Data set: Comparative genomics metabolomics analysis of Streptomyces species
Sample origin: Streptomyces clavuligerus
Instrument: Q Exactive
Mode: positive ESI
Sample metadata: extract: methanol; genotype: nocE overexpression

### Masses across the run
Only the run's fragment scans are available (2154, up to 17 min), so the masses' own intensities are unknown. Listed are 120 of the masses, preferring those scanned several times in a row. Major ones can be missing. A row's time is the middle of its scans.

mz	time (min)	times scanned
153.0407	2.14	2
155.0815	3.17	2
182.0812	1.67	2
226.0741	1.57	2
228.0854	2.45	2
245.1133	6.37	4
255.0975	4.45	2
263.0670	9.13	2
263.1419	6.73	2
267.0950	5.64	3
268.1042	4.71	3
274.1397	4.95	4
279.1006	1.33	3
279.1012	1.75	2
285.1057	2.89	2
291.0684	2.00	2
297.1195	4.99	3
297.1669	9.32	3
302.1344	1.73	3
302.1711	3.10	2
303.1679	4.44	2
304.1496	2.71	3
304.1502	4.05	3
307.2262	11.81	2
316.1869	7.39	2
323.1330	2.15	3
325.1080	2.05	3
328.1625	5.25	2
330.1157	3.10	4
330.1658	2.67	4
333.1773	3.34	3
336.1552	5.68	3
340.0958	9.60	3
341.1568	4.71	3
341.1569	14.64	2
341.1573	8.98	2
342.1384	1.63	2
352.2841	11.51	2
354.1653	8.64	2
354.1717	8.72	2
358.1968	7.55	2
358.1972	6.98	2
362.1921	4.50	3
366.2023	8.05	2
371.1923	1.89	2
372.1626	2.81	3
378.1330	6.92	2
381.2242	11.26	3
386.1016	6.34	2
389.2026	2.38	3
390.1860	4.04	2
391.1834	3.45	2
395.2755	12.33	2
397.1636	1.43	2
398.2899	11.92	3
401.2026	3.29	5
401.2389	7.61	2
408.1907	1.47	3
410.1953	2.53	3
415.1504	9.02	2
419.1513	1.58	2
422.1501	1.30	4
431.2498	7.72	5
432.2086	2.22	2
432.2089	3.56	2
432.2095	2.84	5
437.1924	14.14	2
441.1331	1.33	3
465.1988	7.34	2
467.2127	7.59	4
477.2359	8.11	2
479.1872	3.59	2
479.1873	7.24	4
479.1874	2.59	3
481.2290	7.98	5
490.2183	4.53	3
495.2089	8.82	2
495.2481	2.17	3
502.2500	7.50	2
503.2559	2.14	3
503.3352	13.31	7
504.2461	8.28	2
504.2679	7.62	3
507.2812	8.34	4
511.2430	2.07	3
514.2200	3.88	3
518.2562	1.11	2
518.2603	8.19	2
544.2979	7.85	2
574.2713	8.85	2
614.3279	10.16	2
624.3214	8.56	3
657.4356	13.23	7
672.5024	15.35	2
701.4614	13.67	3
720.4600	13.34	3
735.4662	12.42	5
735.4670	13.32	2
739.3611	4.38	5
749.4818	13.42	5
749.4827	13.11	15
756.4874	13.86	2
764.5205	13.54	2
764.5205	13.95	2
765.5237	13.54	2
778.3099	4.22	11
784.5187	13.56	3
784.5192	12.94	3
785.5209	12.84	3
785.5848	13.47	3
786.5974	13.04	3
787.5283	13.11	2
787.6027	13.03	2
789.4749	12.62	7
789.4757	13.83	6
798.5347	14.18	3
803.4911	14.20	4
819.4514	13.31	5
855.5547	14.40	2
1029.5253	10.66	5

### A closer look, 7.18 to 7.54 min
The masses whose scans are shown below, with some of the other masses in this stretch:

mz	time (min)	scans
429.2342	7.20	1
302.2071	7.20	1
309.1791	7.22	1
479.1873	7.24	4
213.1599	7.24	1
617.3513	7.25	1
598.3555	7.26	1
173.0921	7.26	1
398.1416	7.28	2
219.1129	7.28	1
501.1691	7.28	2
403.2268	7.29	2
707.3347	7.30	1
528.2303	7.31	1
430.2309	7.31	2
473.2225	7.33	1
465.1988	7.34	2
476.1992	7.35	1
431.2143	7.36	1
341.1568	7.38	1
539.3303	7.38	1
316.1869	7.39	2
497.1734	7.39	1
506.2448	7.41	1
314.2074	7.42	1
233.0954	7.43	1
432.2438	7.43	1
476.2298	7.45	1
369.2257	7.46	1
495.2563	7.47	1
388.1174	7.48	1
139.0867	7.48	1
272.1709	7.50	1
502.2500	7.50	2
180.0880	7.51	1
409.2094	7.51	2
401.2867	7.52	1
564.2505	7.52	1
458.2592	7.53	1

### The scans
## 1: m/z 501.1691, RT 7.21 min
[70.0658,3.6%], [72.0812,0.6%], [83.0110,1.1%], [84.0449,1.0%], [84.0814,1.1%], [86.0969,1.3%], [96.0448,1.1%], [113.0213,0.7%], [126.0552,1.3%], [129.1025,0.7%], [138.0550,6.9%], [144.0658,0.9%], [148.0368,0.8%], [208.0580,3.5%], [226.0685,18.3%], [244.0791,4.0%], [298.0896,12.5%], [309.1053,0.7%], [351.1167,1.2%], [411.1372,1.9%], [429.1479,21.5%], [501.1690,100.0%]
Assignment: [M+Na]+ of C19H30N2O12, probably (NAG)(anNAM)-None, CC(=O)NC1C(OC2C3COC(O3)C(NC(C)=O)C2OC(C)C(=O)O)OC(CO)C(O)C1O.
Annotated peaks:
  501.1690 C19H30N2NaO12+ precursor
  429.1479 C16H26N2NaO10+ (loss of C3H4O2)
  411.1372 C16H24N2NaO9+ (loss of C3H6O3)
  351.1167 C14H20N2NaO7+
  298.0896 C11H17NNaO7+
  244.0791 C8H15NNaO6+
  226.0685 C8H13NNaO5+
  208.0580 C8H11NNaO4+
  138.0550 C7H8NO2+
  126.0552 C6H8NO2+
  96.0448 C5H6NO+
  86.0969 C5H12N+
  84.0814 C5H10N+
  84.0449 C4H6NO+
  83.0110 C2H4NaO2+
  70.0658 C4H8N+
Chance of each structure for C19H30N2O12 [M+Na]+:
  (NAG)(anNAM)-None, CC(=O)NC1C(OC2C3COC(O3)C(NC(C)=O)C2OC(C)C(=O)O)OC(CO)C(O)C1O: 76%
  something else: 24%

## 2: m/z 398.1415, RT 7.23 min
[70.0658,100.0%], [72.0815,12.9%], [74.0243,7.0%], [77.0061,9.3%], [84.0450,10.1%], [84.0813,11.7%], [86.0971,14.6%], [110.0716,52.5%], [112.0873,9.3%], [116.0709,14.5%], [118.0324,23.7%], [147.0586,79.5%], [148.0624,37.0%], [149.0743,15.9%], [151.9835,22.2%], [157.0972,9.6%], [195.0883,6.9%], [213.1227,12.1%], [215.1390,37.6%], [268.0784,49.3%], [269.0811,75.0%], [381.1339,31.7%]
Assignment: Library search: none. Candidate ion formulas, none certain: C14H28N3O6S2+, score 0.19. Fragments with one fitting formula: 157.0972 C7H13N2O2+, 116.0709 C5H10NO2+, 112.0873 C5H10N3+, 110.0716 C5H8N3+, 86.0971 C5H12N+, 84.0813 C5H10N+, 84.0450 C4H6NO+, 74.0243 C2H4NO2+, 72.0815 C4H10N+, 70.0658 C4H8N+. Possible markers: 110.0716 (histidine immonium), 70.0658 (proline immonium).

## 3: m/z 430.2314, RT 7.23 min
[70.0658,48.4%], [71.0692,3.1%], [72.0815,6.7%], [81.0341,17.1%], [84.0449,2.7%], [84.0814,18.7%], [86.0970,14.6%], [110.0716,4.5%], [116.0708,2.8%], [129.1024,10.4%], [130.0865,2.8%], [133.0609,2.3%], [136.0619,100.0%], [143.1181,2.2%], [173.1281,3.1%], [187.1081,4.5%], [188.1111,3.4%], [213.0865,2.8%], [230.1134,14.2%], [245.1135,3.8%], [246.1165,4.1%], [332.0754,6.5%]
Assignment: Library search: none. No formula scored well. Fragments with one fitting formula: 136.0619 C5H6N5+, 129.1024 C6H13N2O+, 86.0970 C5H12N+, 84.0814 C5H10N+, 81.0341 C5H5O+, 70.0658 C4H8N+. Possible markers: 136.0619 (protonated adenine), 84.0814 (lysine or pipecolate immonium), 70.0658 (proline immonium).

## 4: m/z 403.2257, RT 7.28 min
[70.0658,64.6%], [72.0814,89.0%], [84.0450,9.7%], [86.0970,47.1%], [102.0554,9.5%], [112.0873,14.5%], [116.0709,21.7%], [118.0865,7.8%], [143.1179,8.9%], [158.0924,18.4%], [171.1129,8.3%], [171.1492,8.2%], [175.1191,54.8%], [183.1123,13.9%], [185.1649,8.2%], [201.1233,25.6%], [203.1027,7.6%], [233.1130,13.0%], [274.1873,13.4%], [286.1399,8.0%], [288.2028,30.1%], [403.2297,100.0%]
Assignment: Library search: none. No formula scored well. Fragments with one fitting formula: 171.1492 C9H19N2O+, 171.1129 C8H15N2O2+, 158.0924 C6H12N3O2+, 143.1179 C7H15N2O+, 118.0865 C5H12NO2+, 116.0709 C5H10NO2+, 112.0873 C5H10N3+, 102.0554 C4H8NO2+, 86.0970 C5H12N+, 84.0450 C4H6NO+, 72.0814 C4H10N+, 70.0658 C4H8N+. Possible markers: 86.0970 (leucine or isoleucine immonium), 70.0658 (proline immonium).

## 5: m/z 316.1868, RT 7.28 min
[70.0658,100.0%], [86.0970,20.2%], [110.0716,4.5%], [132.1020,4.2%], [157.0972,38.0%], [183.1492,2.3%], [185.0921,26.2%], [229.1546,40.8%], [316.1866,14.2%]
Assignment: Tentatively Ser-Pro-Ile, CCC(C)C(NC(=O)C1CCCN1C(=O)C(N)CO)C(=O)O or a related isomer (C14H25N3O5, [M+H]+).
Annotated peaks:
  316.1866 C14H26N3O5+ precursor
  229.1546 C11H21N2O3+ (loss of C3H5NO2)
  185.0921 C8H13N2O3+
  157.0972 C7H13N2O2+
  132.1020 C6H14NO2+
  110.0716 C5H8N3+
  86.0970 C5H12N+
  70.0658 C4H8N+

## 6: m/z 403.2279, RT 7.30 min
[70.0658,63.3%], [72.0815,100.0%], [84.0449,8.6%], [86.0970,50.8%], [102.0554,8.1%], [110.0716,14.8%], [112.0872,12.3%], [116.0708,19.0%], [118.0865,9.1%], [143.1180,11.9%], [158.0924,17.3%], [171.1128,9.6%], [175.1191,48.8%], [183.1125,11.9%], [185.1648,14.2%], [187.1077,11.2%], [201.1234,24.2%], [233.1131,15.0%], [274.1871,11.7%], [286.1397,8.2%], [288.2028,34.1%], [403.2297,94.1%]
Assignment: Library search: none. No formula scored well. Losses from the precursor: C5H7NO3 to 274.1871. Fragments with one fitting formula: 171.1128 C8H15N2O2+, 158.0924 C6H12N3O2+, 143.1180 C7H15N2O+, 118.0865 C5H12NO2+, 116.0708 C5H10NO2+, 112.0872 C5H10N3+, 110.0716 C5H8N3+, 102.0554 C4H8NO2+, 86.0970 C5H12N+, 84.0449 C4H6NO+, 72.0815 C4H10N+, 70.0658 C4H8N+. Possible markers: 86.0970 (leucine or isoleucine immonium), 70.0658 (proline immonium).

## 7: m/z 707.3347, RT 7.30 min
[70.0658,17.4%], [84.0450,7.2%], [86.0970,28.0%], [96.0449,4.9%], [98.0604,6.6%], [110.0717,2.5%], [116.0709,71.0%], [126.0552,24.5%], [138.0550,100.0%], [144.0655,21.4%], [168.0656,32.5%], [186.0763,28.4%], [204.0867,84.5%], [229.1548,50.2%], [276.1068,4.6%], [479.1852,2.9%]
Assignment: Tentative composition C30H51N4O15+.
Annotated peaks:
  229.1548 C11H21N2O3+
  204.0867 C8H14NO5+
  186.0763 C8H12NO4+
  168.0656 C8H10NO3+
  144.0655 C6H10NO3+
  138.0550 C7H8NO2+
  126.0552 C6H8NO2+
  116.0709 C5H10NO2+
  98.0604 C5H8NO+
  96.0449 C5H6NO+
  86.0970 C5H12N+
  84.0450 C4H6NO+
  70.0658 C4H8N+

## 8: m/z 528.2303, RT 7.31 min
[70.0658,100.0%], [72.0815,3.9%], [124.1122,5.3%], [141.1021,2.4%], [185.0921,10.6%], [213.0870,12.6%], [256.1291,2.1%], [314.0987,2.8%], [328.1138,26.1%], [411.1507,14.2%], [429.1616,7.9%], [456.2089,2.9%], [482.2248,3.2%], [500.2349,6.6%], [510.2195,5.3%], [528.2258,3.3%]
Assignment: C22H34N5O10+; most likely C22H33N5O10 as [M+H]+. No structure assigned.
Annotated peaks:
  528.2258 C22H34N5O10+ precursor
  510.2195 C22H32N5O9+ (loss of H2O)
  500.2349 C21H34N5O9+ (loss of CO)
  429.1616 C17H25N4O9+ (loss of C5H9NO)
  411.1507 C17H23N4O8+
  328.1138 C13H18N3O7+
  213.0870 C9H13N2O4+
  185.0921 C8H13N2O3+
  124.1122 C8H14N+
  70.0658 C4H8N+

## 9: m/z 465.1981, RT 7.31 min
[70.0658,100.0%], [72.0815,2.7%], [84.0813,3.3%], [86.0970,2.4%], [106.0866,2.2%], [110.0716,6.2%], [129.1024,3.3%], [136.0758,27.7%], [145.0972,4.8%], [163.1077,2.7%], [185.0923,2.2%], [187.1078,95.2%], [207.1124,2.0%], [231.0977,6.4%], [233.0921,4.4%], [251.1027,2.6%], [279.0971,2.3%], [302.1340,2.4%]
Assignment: Tentative composition C21H29N4O8+. This spectrum alone may not be enough to confirm it.
Annotated peaks:
  233.0921 C12H13N2O3+
  231.0977 C9H15N2O5+
  187.1078 C8H15N2O3+
  145.0972 C6H13N2O2+
  136.0758 C8H10NO+
  110.0716 C5H8N3+
  70.0658 C4H8N+

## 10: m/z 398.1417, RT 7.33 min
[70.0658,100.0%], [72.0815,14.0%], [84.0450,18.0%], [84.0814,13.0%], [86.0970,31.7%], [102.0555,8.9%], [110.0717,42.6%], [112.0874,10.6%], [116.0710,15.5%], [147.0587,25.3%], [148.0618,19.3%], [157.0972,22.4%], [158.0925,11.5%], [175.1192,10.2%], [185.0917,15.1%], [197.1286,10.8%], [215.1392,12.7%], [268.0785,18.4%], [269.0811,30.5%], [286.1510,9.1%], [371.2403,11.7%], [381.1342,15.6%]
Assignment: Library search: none. No formula scored well. Fragments with one fitting formula: 158.0925 C6H12N3O2+, 157.0972 C7H13N2O2+, 148.0618 C6H6N5+, 116.0710 C5H10NO2+, 112.0874 C5H10N3+, 110.0717 C5H8N3+, 102.0555 C4H8NO2+, 86.0970 C5H12N+, 84.0814 C5H10N+, 84.0450 C4H6NO+, 72.0815 C4H10N+, 70.0658 C4H8N+. Possible markers: 110.0717 (histidine immonium), 86.0970 (leucine or isoleucine immonium), 84.0450 (glutamate or glutamine fragment).

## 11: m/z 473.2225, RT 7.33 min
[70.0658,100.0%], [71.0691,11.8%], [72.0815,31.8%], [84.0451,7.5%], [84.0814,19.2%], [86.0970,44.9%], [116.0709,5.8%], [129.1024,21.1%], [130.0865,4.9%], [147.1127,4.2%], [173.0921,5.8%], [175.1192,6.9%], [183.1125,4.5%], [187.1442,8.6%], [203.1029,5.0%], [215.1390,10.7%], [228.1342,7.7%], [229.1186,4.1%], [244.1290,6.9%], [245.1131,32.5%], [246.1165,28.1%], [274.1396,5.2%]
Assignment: C20H33N4O9+; most likely C20H32N4O9 as [M+H]+. No structure assigned.
Annotated peaks:
  274.1396 C11H20N3O5+
  246.1165 C17H14N2+•
  245.1131 C10H17N2O5+
  244.1290 C10H18N3O4+
  229.1186 C10H17N2O4+
  228.1342 C10H18N3O3+
  215.1390 C10H19N2O3+
  203.1029 C8H15N2O4+
  187.1442 C9H19N2O2+
  183.1125 C9H15N2O2+
  175.1192 C6H15N4O2+
  173.0921 C7H13N2O3+
  147.1127 C6H15N2O2+
  130.0865 C6H12NO2+
  129.1024 C6H13N2O+
  116.0709 C5H10NO2+
  86.0970 C5H12N+
  84.0814 C5H10N+
  84.0451 C4H6NO+
  72.0815 C4H10N+
  70.0658 C4H8N+
Chance of each structure for C20H32N4O9 [M+H]+:
  CC(C)C(NC(=O)C(CCC(=O)O)NC(=O)C(CCC(=O)O)NC(=O)C1CCCN1)C(=O)O (in silico): 12%
  something else: 88%

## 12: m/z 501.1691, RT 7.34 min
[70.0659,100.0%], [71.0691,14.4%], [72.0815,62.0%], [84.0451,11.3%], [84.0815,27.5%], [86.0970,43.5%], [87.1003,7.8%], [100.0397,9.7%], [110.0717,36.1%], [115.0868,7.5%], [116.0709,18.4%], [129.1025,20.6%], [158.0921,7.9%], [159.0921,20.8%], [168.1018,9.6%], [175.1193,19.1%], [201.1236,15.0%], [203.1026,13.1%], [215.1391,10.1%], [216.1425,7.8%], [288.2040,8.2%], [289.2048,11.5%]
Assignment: Tentative composition C19H30N2NaO12+. This ion alone may not settle the call.
Annotated peaks:
  215.1391 C10H19N2O3+
  203.1026 C8H15N2O4+
  201.1236 C9H17N2O3+
  168.1018 C9H14NO2+
  159.0921 C10H11N2+
  129.1025 C6H13N2O+
  116.0709 C5H10NO2+
  115.0868 C5H11N2O+
  100.0397 C4H6NO2+
  86.0970 C5H12N+
  84.0815 C5H10N+
  84.0451 C4H6NO+
  72.0815 C4H10N+
  70.0659 C4H8N+

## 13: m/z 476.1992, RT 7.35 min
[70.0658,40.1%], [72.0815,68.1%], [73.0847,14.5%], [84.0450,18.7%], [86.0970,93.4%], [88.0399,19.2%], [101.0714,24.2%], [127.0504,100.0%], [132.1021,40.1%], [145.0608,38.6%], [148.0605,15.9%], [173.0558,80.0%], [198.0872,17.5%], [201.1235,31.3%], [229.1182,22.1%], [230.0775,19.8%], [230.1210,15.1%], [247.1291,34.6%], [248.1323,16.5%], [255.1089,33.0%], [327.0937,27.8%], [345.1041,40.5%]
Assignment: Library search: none. Candidate ion formulas, none certain: C18H30N5O10+, score 0.30. Fragments with one fitting formula: 173.0558 C6H9N2O4+, 145.0608 C5H9N2O3+, 132.1021 C6H14NO2+, 127.0504 C5H7N2O2+, 101.0714 C4H9N2O+, 88.0399 C3H6NO2+, 86.0970 C5H12N+, 84.0450 C4H6NO+, 72.0815 C4H10N+, 70.0658 C4H8N+. Possible markers: 84.0450 (glutamate or glutamine fragment), 70.0658 (proline immonium).

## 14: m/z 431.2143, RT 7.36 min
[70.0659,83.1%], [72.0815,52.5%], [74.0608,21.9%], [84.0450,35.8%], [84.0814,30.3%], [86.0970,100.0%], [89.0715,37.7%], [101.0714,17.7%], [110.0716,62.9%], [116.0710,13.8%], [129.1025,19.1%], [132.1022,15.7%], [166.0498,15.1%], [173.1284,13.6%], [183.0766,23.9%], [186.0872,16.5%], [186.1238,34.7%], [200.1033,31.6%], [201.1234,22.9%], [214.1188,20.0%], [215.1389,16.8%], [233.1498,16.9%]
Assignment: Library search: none. No formula scored well. Fragments with one fitting formula: 173.1284 C8H17N2O2+, 132.1022 C6H14NO2+, 129.1025 C6H13N2O+, 116.0710 C5H10NO2+, 110.0716 C5H8N3+, 101.0714 C4H9N2O+, 89.0715 C3H9N2O+, 86.0970 C5H12N+, 84.0814 C5H10N+, 84.0450 C4H6NO+, 72.0815 C4H10N+. Possible markers: 110.0716 (histidine immonium), 86.0970 (leucine or isoleucine immonium), 84.0814 (lysine or pipecolate immonium).

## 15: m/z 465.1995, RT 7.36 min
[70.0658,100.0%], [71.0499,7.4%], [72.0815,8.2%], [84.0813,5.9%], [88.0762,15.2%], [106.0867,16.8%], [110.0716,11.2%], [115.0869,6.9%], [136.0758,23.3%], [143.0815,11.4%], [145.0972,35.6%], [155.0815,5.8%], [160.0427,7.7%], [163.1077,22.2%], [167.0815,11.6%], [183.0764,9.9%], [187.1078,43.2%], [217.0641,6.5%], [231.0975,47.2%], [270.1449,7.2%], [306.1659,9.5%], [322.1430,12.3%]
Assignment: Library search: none. Candidate ion formulas, none certain: C22H25N8O4+, score 0.17. Fragments with one fitting formula: 167.0815 C8H11N2O2+, 163.1077 C6H15N2O3+, 155.0815 C7H11N2O2+, 145.0972 C6H13N2O2+, 143.0815 C6H11N2O2+, 136.0758 C8H10NO+, 115.0869 C5H11N2O+, 110.0716 C5H8N3+, 106.0867 C4H12NO2+, 88.0762 C4H10NO+, 84.0813 C5H10N+, 72.0815 C4H10N+, 71.0499 C4H7O+, 70.0658 C4H8N+. Possible markers: 136.0758 (tyrosine immonium), 70.0658 (proline immonium).

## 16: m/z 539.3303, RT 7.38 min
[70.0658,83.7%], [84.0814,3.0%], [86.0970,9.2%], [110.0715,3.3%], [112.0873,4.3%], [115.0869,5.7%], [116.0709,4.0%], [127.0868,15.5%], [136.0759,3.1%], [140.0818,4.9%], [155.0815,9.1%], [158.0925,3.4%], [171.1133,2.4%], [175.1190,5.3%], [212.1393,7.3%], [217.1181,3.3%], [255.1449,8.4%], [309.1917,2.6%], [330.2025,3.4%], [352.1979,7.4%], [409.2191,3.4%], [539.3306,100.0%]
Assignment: Tentative composition C24H43N8O6+.
Annotated peaks:
  539.3306 C24H43N8O6+ precursor
  409.2191 C18H29N6O5+
  352.1979 C16H26N5O4+
  330.2025 C15H28N3O5+
  255.1449 C11H19N4O3+
  212.1393 C10H18N3O2+
  175.1190 C6H15N4O2+
  158.0925 C6H12N3O2+
  155.0815 C7H11N2O2+
  140.0818 C6H10N3O+
  127.0868 C6H11N2O+
  116.0709 C5H10NO2+
  115.0869 C5H11N2O+
  112.0873 C5H10N3+
  86.0970 C5H12N+
  70.0658 C4H8N+
Chance of each structure for C24H42N8O6 [M+H]+:
  CC(C)CC(NC(=O)C1CCCN1)C(=O)NCC(=O)N1CCCC1C(=O)NC(CCCN=C(N)N)C(=O)O: 9%
  CCC(C)C(N)C(=O)N1CCCC1C(=O)NCC(=O)N1CCCC1C(=O)NC(CCCNC(=N)N)C(=O)O (in silico): 8%
  something else: 83%

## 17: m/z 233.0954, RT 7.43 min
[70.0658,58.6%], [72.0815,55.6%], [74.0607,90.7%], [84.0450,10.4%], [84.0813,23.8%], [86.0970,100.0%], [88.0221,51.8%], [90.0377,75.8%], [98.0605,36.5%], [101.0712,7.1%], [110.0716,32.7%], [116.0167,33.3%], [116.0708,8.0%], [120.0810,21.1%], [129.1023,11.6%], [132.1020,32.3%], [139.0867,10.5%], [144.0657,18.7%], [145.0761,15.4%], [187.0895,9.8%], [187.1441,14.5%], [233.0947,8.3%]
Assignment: The ion is C9H17N2O3S+. Class: Carboxylic acids and derivatives.
Annotated peaks:
  233.0947 C9H17N2O3S+ precursor
  187.0895 C8H15N2OS+ (loss of CH2O2)
  145.0761 C9H9N2+
  144.0657 C6H10NO3+ (loss of C3H7NS)
  139.0867 C7H11N2O+ (loss of C2H6O2S)
  132.1020 C6H14NO2+
  129.1023 C6H13N2O+
  120.0810 C8H10N+
  116.0708 C5H10NO2+
  116.0167 C4H6NOS+
  101.0712 C4H9N2O+
  98.0605 C5H8NO+
  90.0377 C3H8NS+
  88.0221 C3H6NS+
  86.0970 C5H12N+
  84.0813 C5H10N+
  84.0450 C4H6NO+
  74.0607 C3H8NO+
  72.0815 C4H10N+
  70.0658 C4H8N+

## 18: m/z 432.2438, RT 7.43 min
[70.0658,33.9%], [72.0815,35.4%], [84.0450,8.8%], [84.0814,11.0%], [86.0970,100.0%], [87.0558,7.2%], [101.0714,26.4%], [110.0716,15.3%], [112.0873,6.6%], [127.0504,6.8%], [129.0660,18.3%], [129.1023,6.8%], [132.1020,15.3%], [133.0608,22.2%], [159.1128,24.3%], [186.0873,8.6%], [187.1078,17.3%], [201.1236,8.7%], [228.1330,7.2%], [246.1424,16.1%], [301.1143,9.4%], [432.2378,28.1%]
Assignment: Tentative composition C18H34N5O7+. A better scan would help confirm this.
Annotated peaks:
  301.1143 C11H17N4O6+
  201.1236 C9H17N2O3+
  187.1078 C8H15N2O3+
  186.0873 C7H12N3O3+
  159.1128 C7H15N2O2+
  133.0608 C4H9N2O3+
  132.1020 C6H14NO2+
  129.1023 C6H13N2O+
  129.0660 C5H9N2O2+
  127.0504 C5H7N2O2+
  112.0873 C5H10N3+
  110.0716 C5H8N3+
  101.0714 C4H9N2O+
  87.0558 C3H7N2O+
  86.0970 C5H12N+
  84.0814 C5H10N+
  84.0450 C4H6NO+
  72.0815 C4H10N+
  70.0658 C4H8N+

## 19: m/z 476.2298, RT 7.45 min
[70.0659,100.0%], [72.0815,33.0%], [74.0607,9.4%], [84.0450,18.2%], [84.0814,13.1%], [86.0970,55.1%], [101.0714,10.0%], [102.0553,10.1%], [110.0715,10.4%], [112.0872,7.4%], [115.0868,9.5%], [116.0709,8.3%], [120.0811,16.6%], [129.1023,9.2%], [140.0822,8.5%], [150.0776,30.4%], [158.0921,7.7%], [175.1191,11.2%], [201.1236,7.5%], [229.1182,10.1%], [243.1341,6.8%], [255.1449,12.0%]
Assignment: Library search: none. No formula scored well. Fragments with one fitting formula: 150.0776 C6H8N5+, 140.0822 C6H10N3O+, 129.1023 C6H13N2O+, 120.0811 C8H10N+, 116.0709 C5H10NO2+, 115.0868 C5H11N2O+, 112.0872 C5H10N3+, 110.0715 C5H8N3+, 102.0553 C4H8NO2+, 101.0714 C4H9N2O+, 86.0970 C5H12N+, 84.0814 C5H10N+, 84.0450 C4H6NO+, 74.0607 C3H8NO+, 72.0815 C4H10N+. Possible markers: 120.0811 (phenylalanine immonium), 86.0970 (leucine or isoleucine immonium), 84.0450 (glutamate or glutamine fragment).

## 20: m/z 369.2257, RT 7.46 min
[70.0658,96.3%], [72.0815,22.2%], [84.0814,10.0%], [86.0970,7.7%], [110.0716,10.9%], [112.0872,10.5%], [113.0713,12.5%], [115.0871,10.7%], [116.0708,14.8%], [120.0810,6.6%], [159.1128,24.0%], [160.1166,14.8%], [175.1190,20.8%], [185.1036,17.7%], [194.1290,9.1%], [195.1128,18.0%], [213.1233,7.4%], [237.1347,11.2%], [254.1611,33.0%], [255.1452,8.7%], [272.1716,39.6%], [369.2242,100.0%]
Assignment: C16H29N6O4+; most likely C16H28N6O4 as [M+H]+. No structure assigned. Class: Polypeptides.
Annotated peaks:
  369.2242 C16H29N6O4+ precursor
  272.1716 C11H22N5O3+ (loss of C5H7NO)
  255.1452 C11H19N4O3+
  254.1611 C11H20N5O2+
  237.1347 C11H17N4O2+
  213.1233 C10H17N2O3+
  195.1128 C10H15N2O2+
  194.1290 C10H16N3O+
  185.1036 C7H13N4O2+
  175.1190 C6H15N4O2+
  159.1128 C7H15N2O2+
  120.0810 C8H10N+
  116.0708 C5H10NO2+
  115.0871 C5H11N2O+
  113.0713 C5H9N2O+
  112.0872 C5H10N3+
  110.0716 C5H8N3+
  86.0970 C5H12N+
  84.0814 C5H10N+
  72.0815 C4H10N+
  70.0658 C4H8N+

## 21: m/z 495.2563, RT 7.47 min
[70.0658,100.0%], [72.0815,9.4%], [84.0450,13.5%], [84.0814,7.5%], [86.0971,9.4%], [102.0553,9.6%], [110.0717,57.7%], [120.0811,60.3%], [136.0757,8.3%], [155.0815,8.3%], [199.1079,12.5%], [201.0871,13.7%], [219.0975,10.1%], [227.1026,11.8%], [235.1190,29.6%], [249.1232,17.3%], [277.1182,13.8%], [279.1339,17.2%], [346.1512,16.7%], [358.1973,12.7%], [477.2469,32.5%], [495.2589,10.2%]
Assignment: C22H35N6O7+; most likely C22H34N6O7 as [M+H]+. No structure assigned.
Annotated peaks:
  495.2589 C22H35N6O7+ precursor
  477.2469 C22H33N6O6+ (loss of H2O)
  358.1973 C16H28N3O6+
  346.1512 C16H20N5O4+
  279.1339 C14H19N2O4+
  277.1182 C14H17N2O4+
  249.1232 C13H17N2O3+
  227.1026 C10H15N2O4+
  219.0975 C8H15N2O5+
  201.0871 C8H13N2O4+
  199.1079 C9H15N2O3+
  155.0815 C7H11N2O2+
  136.0757 C8H10NO+
  120.0811 C8H10N+
  110.0717 C5H8N3+
  102.0553 C4H8NO2+
  86.0971 C5H12N+
  84.0814 C5H10N+
  84.0450 C4H6NO+
  72.0815 C4H10N+
  70.0658 C4H8N+
Chance of each structure for C22H34N6O7 [M+H]+:
  CCC(C)C(NC(=O)C(CCC(=O)O)NC(=O)C1CCCN1C(=O)C(N)Cc1cnc[nH]1)C(=O)O (in silico): 7%
  CC(C)CC(NC(=O)C(CCC(=O)O)NC(=O)C1CCCN1C(=O)C(N)Cc1cnc[nH]1)C(=O)O (in silico): 6%
  something else: 87%

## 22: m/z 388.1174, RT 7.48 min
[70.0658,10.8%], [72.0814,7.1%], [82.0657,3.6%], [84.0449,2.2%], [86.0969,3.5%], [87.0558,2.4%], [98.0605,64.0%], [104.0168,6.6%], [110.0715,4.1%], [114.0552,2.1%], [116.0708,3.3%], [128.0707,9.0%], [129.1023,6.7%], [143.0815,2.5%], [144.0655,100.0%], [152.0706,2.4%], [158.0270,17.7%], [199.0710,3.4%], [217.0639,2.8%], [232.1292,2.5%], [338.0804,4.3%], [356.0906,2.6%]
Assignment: C15H22N3O7S+; most likely C15H21N3O7S as [M+H]+. No structure assigned.
Annotated peaks:
  338.0804 C14H16N3O5S+
  158.0270 C6H8NO2S+
  144.0655 C6H10NO3+
  129.1023 C6H13N2O+
  128.0707 C6H10NO2+
  110.0715 C5H8N3+
  104.0168 C3H6NOS+
  98.0605 C5H8NO+
  72.0814 C4H10N+
  70.0658 C4H8N+

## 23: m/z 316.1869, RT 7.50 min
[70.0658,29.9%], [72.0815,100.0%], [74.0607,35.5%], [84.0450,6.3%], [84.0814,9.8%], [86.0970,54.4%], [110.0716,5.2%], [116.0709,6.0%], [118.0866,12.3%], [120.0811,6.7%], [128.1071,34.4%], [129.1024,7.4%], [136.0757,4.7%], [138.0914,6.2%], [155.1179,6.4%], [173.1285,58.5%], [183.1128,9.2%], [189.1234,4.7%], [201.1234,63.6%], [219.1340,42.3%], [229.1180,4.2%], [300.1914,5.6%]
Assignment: C14H26N3O5+; most likely C14H25N3O5 as [M+H]+. No structure assigned. Class: Carboxylic acids and derivatives.
Annotated peaks:
  229.1180 C10H17N2O4+ (loss of C4H9NO)
  219.1340 C9H19N2O4+ (loss of C5H7NO)
  201.1234 C9H17N2O3+
  189.1234 C8H17N2O3+
  183.1128 C9H15N2O2+
  173.1285 C8H17N2O2+
  155.1179 C8H15N2O+
  138.0914 C8H12NO+
  136.0757 C8H10NO+
  129.1024 C6H13N2O+
  128.1071 C7H14NO+
  120.0811 C8H10N+
  118.0866 C5H12NO2+
  116.0709 C5H10NO2+
  110.0716 C5H8N3+
  86.0970 C5H12N+
  84.0814 C5H10N+
  84.0450 C4H6NO+
  74.0607 C3H8NO+
  72.0815 C4H10N+
  70.0658 C4H8N+

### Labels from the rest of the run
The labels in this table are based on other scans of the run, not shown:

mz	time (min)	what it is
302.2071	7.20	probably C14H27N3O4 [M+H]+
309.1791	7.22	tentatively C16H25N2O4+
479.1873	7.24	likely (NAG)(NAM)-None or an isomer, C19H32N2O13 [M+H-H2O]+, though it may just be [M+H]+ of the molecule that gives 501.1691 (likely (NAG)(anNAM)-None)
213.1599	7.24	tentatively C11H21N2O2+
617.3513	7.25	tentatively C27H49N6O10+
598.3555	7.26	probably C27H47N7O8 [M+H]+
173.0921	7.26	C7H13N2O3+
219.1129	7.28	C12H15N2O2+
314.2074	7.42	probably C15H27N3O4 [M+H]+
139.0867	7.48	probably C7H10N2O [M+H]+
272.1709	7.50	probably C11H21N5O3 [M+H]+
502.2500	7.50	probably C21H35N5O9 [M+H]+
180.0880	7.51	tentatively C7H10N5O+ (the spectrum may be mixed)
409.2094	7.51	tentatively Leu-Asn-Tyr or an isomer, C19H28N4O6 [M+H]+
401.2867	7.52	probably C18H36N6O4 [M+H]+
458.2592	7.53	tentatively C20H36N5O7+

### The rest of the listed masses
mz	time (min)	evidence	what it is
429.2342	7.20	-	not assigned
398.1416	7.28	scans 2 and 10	not assigned
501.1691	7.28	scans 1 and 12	likely (NAG)(anNAM)-None, C19H30N2O12 [M+Na]+
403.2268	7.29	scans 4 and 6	not assigned
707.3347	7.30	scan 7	tentatively C30H51N4O15+
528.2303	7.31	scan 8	probably C22H33N5O10 [M+H]+
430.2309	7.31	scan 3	not assigned
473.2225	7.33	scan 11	probably C20H32N4O9 [M+H]+
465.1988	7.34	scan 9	tentatively C21H29N4O8+
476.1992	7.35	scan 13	not assigned
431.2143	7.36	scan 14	not assigned
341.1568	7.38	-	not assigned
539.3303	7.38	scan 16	tentatively C24H43N8O6+
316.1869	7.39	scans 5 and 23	tentatively Ser-Pro-Ile or an isomer, C14H25N3O5 [M+H]+
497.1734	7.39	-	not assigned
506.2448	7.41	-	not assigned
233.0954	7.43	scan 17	C9H17N2O3S+
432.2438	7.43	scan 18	tentatively C18H34N5O7+
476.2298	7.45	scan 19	not assigned
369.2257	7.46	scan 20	probably C16H28N6O4 [M+H]+
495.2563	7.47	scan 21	probably C22H34N6O7 [M+H]+
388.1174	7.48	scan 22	probably C15H21N3O7S [M+H]+
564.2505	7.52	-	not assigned